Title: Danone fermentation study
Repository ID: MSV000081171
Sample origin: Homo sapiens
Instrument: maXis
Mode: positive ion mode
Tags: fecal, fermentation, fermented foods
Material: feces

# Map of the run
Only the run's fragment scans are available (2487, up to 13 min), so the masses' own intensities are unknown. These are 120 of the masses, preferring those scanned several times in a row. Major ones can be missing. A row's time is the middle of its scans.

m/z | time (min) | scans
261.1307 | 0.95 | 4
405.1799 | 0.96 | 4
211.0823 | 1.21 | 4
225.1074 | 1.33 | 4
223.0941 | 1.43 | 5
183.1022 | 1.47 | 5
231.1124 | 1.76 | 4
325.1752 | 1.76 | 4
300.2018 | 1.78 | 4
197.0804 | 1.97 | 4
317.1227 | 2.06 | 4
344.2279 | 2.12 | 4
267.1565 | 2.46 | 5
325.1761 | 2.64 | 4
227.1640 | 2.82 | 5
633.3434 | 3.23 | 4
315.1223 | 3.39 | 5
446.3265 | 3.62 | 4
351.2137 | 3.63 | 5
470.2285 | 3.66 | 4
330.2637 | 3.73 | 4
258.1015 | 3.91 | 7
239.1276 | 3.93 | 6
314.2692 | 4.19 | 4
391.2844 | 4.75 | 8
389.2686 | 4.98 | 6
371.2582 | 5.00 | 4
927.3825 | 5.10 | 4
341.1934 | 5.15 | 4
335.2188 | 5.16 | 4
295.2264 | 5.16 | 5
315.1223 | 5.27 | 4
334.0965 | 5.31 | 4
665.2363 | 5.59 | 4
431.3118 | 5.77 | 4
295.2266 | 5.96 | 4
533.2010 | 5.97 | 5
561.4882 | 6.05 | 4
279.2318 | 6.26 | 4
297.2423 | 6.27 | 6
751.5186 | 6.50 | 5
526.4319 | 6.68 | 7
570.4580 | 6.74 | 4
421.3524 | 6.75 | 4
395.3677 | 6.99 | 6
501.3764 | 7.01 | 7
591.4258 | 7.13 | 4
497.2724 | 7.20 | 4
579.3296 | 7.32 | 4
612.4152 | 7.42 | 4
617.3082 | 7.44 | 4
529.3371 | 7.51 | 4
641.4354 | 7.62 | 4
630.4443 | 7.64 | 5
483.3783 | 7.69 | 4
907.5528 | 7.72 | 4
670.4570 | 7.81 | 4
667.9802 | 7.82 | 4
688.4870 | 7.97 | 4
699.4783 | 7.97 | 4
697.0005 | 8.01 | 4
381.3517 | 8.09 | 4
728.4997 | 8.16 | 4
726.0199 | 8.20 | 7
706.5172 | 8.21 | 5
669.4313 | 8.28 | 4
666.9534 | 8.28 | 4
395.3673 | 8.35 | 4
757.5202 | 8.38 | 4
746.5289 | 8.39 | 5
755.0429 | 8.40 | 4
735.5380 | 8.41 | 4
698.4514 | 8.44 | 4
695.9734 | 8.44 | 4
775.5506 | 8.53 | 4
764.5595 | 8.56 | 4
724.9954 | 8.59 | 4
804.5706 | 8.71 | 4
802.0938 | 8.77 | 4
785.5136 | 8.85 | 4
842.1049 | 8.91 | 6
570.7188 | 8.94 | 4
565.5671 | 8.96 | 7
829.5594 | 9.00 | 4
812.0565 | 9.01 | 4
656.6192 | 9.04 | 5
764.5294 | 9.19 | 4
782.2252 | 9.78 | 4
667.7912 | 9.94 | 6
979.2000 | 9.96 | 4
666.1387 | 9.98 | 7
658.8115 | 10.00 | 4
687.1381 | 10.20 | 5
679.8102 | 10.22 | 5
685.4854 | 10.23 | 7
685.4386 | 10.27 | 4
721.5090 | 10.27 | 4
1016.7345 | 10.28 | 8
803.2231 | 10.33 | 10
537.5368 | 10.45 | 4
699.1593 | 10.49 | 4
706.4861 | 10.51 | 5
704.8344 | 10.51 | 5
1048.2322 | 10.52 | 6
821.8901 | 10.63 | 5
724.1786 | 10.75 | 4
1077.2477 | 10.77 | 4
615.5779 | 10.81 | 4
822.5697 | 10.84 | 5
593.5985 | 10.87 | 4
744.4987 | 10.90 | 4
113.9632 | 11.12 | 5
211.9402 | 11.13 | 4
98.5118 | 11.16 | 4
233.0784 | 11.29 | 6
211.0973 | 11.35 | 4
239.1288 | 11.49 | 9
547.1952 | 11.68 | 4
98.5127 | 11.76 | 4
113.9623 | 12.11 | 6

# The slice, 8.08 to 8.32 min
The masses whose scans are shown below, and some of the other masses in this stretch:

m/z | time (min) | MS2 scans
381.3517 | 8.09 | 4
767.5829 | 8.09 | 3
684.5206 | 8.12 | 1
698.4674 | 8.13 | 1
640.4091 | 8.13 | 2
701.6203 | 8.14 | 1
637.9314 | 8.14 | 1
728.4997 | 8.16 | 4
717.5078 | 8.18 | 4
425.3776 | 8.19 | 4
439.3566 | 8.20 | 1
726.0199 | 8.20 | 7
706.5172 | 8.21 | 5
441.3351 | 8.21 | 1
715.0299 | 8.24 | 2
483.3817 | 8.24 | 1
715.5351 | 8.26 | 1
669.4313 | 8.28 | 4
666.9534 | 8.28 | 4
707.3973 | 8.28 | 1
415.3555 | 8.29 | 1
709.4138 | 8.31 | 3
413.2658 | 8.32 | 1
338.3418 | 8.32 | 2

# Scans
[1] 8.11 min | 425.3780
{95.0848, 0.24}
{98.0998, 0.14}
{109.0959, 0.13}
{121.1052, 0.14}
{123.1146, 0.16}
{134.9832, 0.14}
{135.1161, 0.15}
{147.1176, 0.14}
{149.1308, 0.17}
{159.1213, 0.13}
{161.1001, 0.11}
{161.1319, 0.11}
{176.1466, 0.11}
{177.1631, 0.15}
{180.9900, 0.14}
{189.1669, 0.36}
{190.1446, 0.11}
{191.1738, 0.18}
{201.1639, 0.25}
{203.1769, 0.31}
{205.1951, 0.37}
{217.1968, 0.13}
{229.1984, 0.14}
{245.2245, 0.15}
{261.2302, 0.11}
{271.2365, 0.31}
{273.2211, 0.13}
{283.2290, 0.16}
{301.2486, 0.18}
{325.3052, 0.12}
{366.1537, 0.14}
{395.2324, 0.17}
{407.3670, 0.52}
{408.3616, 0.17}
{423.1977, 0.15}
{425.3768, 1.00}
Composition C30H49O+; not identified further. Some main peaks are unassigned, so the spectrum may be mixed.

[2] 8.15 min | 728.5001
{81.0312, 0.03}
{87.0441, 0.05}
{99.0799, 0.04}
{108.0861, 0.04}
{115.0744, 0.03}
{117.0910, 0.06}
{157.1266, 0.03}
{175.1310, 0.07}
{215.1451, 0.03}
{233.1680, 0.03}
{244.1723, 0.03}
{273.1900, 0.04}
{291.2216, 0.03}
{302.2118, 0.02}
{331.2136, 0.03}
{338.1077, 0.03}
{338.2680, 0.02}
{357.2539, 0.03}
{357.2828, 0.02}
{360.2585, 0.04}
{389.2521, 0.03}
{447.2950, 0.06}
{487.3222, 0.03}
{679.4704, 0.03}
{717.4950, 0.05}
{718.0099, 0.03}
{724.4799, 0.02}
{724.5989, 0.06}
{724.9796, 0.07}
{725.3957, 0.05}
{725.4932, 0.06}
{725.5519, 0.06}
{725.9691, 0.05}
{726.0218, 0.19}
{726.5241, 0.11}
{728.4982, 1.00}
Small ions: 117.0910 C6H13O2+, 99.0799 C6H11O+, 87.0441 C4H7O2+. No formula scored well. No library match.

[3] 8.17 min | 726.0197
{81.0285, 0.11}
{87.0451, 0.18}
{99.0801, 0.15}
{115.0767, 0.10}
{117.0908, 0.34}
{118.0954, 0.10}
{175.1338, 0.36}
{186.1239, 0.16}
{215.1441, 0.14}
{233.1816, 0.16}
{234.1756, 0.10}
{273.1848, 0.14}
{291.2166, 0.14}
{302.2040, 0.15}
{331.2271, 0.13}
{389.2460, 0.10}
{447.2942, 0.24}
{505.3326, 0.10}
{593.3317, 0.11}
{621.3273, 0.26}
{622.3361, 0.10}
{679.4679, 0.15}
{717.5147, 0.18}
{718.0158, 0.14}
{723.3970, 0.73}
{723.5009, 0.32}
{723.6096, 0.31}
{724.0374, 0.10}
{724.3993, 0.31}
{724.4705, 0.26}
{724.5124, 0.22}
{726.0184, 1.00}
Small ions: 117.0908 C6H13O2+, 99.0801 C6H11O+. No formula scored well. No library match.

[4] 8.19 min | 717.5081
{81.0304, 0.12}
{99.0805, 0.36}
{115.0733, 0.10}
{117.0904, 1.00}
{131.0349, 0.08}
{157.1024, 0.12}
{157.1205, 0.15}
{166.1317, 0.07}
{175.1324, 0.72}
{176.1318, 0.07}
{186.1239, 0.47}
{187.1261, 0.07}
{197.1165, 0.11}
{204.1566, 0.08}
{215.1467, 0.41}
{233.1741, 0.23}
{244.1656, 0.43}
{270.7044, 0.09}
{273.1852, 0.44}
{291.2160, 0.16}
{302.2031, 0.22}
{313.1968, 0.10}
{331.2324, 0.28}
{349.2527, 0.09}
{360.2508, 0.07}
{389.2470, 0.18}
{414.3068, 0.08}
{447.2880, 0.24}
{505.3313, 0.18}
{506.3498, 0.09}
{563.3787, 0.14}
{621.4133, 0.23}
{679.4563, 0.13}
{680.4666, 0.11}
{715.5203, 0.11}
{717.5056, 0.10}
Small ions: 117.0904 C6H13O2+, 99.0805 C6H11O+. No formula scored well. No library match.

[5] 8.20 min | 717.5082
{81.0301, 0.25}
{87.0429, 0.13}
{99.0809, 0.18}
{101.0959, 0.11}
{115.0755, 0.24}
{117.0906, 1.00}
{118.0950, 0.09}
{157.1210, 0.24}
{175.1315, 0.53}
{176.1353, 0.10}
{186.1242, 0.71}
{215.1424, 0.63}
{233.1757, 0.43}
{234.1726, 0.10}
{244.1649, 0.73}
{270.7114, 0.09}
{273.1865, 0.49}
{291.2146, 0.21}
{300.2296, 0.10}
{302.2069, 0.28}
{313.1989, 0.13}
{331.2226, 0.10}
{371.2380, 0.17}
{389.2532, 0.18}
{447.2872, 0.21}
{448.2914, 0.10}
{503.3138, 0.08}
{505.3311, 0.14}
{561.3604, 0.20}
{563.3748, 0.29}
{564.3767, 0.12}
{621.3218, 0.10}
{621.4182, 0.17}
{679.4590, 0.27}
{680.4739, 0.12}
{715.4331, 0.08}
Small ions: 117.0906 C6H13O2+, 115.0755 C6H11O2+, 101.0959 C6H13O+. No formula scored well. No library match.

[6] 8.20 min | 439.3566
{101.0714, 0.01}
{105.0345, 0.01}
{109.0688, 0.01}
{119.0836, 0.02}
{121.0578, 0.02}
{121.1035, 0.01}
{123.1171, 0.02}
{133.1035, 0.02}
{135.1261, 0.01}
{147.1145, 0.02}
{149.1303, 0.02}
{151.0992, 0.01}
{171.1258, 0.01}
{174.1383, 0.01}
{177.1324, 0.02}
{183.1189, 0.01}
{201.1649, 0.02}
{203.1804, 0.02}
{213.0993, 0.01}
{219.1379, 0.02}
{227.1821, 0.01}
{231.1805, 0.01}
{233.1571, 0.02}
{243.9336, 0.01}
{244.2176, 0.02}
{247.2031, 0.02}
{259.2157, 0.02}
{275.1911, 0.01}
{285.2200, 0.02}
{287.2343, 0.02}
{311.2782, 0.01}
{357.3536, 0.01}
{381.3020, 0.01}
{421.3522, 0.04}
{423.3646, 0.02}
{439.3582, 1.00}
Composition C30H47O2+; not identified further. A better scan would help confirm this.

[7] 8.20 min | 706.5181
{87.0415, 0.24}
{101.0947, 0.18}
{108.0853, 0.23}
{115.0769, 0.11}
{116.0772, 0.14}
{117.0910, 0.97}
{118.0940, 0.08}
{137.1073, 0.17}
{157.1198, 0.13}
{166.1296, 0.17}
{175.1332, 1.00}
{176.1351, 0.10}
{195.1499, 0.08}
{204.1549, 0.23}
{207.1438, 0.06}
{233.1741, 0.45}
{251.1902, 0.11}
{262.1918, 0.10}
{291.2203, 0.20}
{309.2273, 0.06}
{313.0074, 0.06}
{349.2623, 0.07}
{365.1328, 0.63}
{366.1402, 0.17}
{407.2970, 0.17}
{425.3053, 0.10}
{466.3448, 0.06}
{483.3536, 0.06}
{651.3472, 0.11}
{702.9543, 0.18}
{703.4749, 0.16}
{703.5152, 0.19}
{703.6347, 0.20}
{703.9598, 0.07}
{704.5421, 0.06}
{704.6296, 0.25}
Small ions: 137.1073 C8H13N2+, 117.0910 C6H13O2+. No formula scored well. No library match.

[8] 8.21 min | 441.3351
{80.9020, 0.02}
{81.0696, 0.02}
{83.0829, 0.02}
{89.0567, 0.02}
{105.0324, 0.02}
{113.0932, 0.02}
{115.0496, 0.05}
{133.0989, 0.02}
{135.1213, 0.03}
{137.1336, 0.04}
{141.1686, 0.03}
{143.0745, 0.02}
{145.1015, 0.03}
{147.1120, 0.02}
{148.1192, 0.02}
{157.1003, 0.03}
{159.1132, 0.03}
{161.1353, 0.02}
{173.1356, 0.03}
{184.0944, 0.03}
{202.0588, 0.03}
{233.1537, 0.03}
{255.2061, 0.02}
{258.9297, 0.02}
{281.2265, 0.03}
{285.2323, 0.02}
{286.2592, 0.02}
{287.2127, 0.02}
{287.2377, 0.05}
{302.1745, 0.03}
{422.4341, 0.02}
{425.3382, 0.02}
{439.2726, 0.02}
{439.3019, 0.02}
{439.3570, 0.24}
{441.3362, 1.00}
Tentative composition C29H45O3+. A better scan would help confirm this.

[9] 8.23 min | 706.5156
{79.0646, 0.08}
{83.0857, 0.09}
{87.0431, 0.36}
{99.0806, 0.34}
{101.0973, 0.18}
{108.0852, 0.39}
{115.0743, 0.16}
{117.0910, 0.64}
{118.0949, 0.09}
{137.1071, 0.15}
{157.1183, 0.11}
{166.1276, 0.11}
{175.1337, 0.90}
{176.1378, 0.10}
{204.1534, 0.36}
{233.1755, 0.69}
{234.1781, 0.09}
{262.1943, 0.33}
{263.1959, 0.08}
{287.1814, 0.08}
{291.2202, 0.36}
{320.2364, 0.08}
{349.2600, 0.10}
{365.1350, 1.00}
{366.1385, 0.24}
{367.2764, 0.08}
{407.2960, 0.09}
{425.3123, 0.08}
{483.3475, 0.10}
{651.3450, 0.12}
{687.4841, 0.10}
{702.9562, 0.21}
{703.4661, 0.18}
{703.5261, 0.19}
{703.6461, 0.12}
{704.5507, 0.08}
Small ions: 137.1071 C8H13N2+, 117.0910 C6H13O2+, 99.0806 C6H11O+, 83.0857 C6H11+. No formula scored well. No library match.

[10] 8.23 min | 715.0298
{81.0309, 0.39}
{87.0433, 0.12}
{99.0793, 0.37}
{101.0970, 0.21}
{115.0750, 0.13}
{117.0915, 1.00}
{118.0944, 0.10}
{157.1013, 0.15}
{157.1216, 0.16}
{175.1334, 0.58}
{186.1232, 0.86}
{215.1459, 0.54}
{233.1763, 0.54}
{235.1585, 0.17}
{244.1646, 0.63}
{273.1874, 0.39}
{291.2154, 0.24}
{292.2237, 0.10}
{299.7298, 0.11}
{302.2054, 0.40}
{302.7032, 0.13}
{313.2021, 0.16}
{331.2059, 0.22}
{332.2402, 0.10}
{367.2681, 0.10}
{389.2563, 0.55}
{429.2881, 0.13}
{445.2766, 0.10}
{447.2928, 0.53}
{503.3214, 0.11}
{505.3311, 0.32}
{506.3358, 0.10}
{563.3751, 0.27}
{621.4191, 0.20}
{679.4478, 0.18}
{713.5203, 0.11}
Small ions: 157.1216 C9H17O2+, 157.1013 C12H13+, 115.0750 C6H11O2+. No formula scored well. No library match.

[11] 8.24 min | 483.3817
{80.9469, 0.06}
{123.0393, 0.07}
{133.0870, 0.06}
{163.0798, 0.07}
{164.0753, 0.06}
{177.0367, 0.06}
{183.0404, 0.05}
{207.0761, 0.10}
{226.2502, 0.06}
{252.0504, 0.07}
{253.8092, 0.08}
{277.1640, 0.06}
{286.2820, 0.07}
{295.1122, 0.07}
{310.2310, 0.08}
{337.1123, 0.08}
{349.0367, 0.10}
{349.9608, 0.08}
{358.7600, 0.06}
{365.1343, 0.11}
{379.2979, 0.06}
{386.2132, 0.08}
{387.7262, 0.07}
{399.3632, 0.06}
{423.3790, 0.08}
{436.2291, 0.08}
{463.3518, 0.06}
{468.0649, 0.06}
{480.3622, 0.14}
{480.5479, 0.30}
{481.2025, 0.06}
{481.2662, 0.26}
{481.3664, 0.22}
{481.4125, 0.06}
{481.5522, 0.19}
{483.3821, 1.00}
Tentative composition C32H51O3+. A better scan would help confirm this.

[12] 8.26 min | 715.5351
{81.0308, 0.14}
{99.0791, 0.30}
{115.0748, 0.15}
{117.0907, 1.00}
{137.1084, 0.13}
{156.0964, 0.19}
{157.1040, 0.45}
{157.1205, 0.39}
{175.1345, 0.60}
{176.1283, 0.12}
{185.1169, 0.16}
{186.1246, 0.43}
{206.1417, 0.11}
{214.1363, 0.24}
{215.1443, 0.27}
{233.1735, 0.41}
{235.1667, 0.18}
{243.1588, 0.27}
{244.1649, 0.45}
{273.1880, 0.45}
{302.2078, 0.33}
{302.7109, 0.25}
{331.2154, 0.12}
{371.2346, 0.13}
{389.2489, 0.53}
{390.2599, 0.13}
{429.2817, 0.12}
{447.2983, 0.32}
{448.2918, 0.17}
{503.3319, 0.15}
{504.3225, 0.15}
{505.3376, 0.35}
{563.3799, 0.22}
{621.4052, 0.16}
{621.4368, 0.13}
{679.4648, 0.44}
Tentative composition C40H75O10+. This ion alone may not settle the call.

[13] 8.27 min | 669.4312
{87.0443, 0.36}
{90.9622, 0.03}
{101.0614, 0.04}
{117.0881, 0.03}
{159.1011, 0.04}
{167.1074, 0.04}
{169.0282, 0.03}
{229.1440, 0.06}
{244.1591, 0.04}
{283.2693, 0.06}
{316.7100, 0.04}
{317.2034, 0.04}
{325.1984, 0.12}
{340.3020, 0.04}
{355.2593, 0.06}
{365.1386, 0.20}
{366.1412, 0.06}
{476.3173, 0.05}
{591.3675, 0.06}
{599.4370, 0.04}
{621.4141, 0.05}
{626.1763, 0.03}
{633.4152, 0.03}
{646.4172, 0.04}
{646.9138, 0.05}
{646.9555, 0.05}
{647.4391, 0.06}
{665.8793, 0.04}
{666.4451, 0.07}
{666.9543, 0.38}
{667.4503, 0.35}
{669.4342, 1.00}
Small ions: 159.1011 C8H15O3+, 87.0443 C4H7O2+. No formula scored well. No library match.

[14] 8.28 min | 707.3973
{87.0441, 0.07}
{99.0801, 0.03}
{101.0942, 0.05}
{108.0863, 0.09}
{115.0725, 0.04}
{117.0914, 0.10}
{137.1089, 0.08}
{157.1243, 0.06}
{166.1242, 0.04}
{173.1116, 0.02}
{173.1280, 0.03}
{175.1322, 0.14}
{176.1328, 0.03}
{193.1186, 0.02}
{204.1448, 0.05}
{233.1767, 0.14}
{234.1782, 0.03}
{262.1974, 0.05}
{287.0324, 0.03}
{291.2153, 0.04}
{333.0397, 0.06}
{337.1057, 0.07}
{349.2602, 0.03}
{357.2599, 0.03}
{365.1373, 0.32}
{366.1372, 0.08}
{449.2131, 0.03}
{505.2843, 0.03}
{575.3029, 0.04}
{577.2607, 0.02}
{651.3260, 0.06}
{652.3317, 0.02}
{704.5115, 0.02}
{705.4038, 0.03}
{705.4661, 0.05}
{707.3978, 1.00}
Small ions: 173.1280 C8H17N2O2+, 99.0801 C6H11O+, 87.0441 C4H7O2+. No formula scored well. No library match.

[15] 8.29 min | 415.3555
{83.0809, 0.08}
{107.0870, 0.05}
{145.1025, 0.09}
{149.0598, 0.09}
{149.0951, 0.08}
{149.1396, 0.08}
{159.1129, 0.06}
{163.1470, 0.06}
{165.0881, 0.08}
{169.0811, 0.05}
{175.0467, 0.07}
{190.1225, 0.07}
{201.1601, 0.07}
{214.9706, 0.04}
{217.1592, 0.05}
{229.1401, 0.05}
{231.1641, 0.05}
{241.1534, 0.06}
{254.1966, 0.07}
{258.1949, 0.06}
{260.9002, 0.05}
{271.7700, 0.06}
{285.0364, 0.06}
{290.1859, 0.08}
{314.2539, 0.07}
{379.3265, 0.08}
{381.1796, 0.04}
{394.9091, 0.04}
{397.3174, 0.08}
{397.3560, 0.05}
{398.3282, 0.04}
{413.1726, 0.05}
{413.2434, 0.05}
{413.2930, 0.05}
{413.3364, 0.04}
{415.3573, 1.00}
Tentative composition C28H47O2+. A better scan would help confirm this.

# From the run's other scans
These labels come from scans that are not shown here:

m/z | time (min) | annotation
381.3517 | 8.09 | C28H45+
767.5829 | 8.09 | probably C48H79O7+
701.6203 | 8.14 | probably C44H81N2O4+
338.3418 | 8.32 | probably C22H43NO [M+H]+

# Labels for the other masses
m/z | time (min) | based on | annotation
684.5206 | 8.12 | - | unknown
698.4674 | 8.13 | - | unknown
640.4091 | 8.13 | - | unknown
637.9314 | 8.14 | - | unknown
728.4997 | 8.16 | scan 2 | unknown
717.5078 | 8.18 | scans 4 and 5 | unknown
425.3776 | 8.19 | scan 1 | probably C30H49O+ (the spectrum may be mixed)
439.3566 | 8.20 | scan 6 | probably C30H47O2+
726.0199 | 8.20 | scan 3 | unknown
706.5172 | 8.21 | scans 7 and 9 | unknown
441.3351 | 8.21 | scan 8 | tentatively C29H45O3+
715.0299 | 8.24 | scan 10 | unknown
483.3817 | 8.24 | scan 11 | tentatively C32H51O3+
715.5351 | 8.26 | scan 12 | tentatively C40H75O10+
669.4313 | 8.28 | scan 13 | unknown
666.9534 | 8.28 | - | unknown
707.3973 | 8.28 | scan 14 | unknown
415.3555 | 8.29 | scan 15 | tentatively C28H47O2+
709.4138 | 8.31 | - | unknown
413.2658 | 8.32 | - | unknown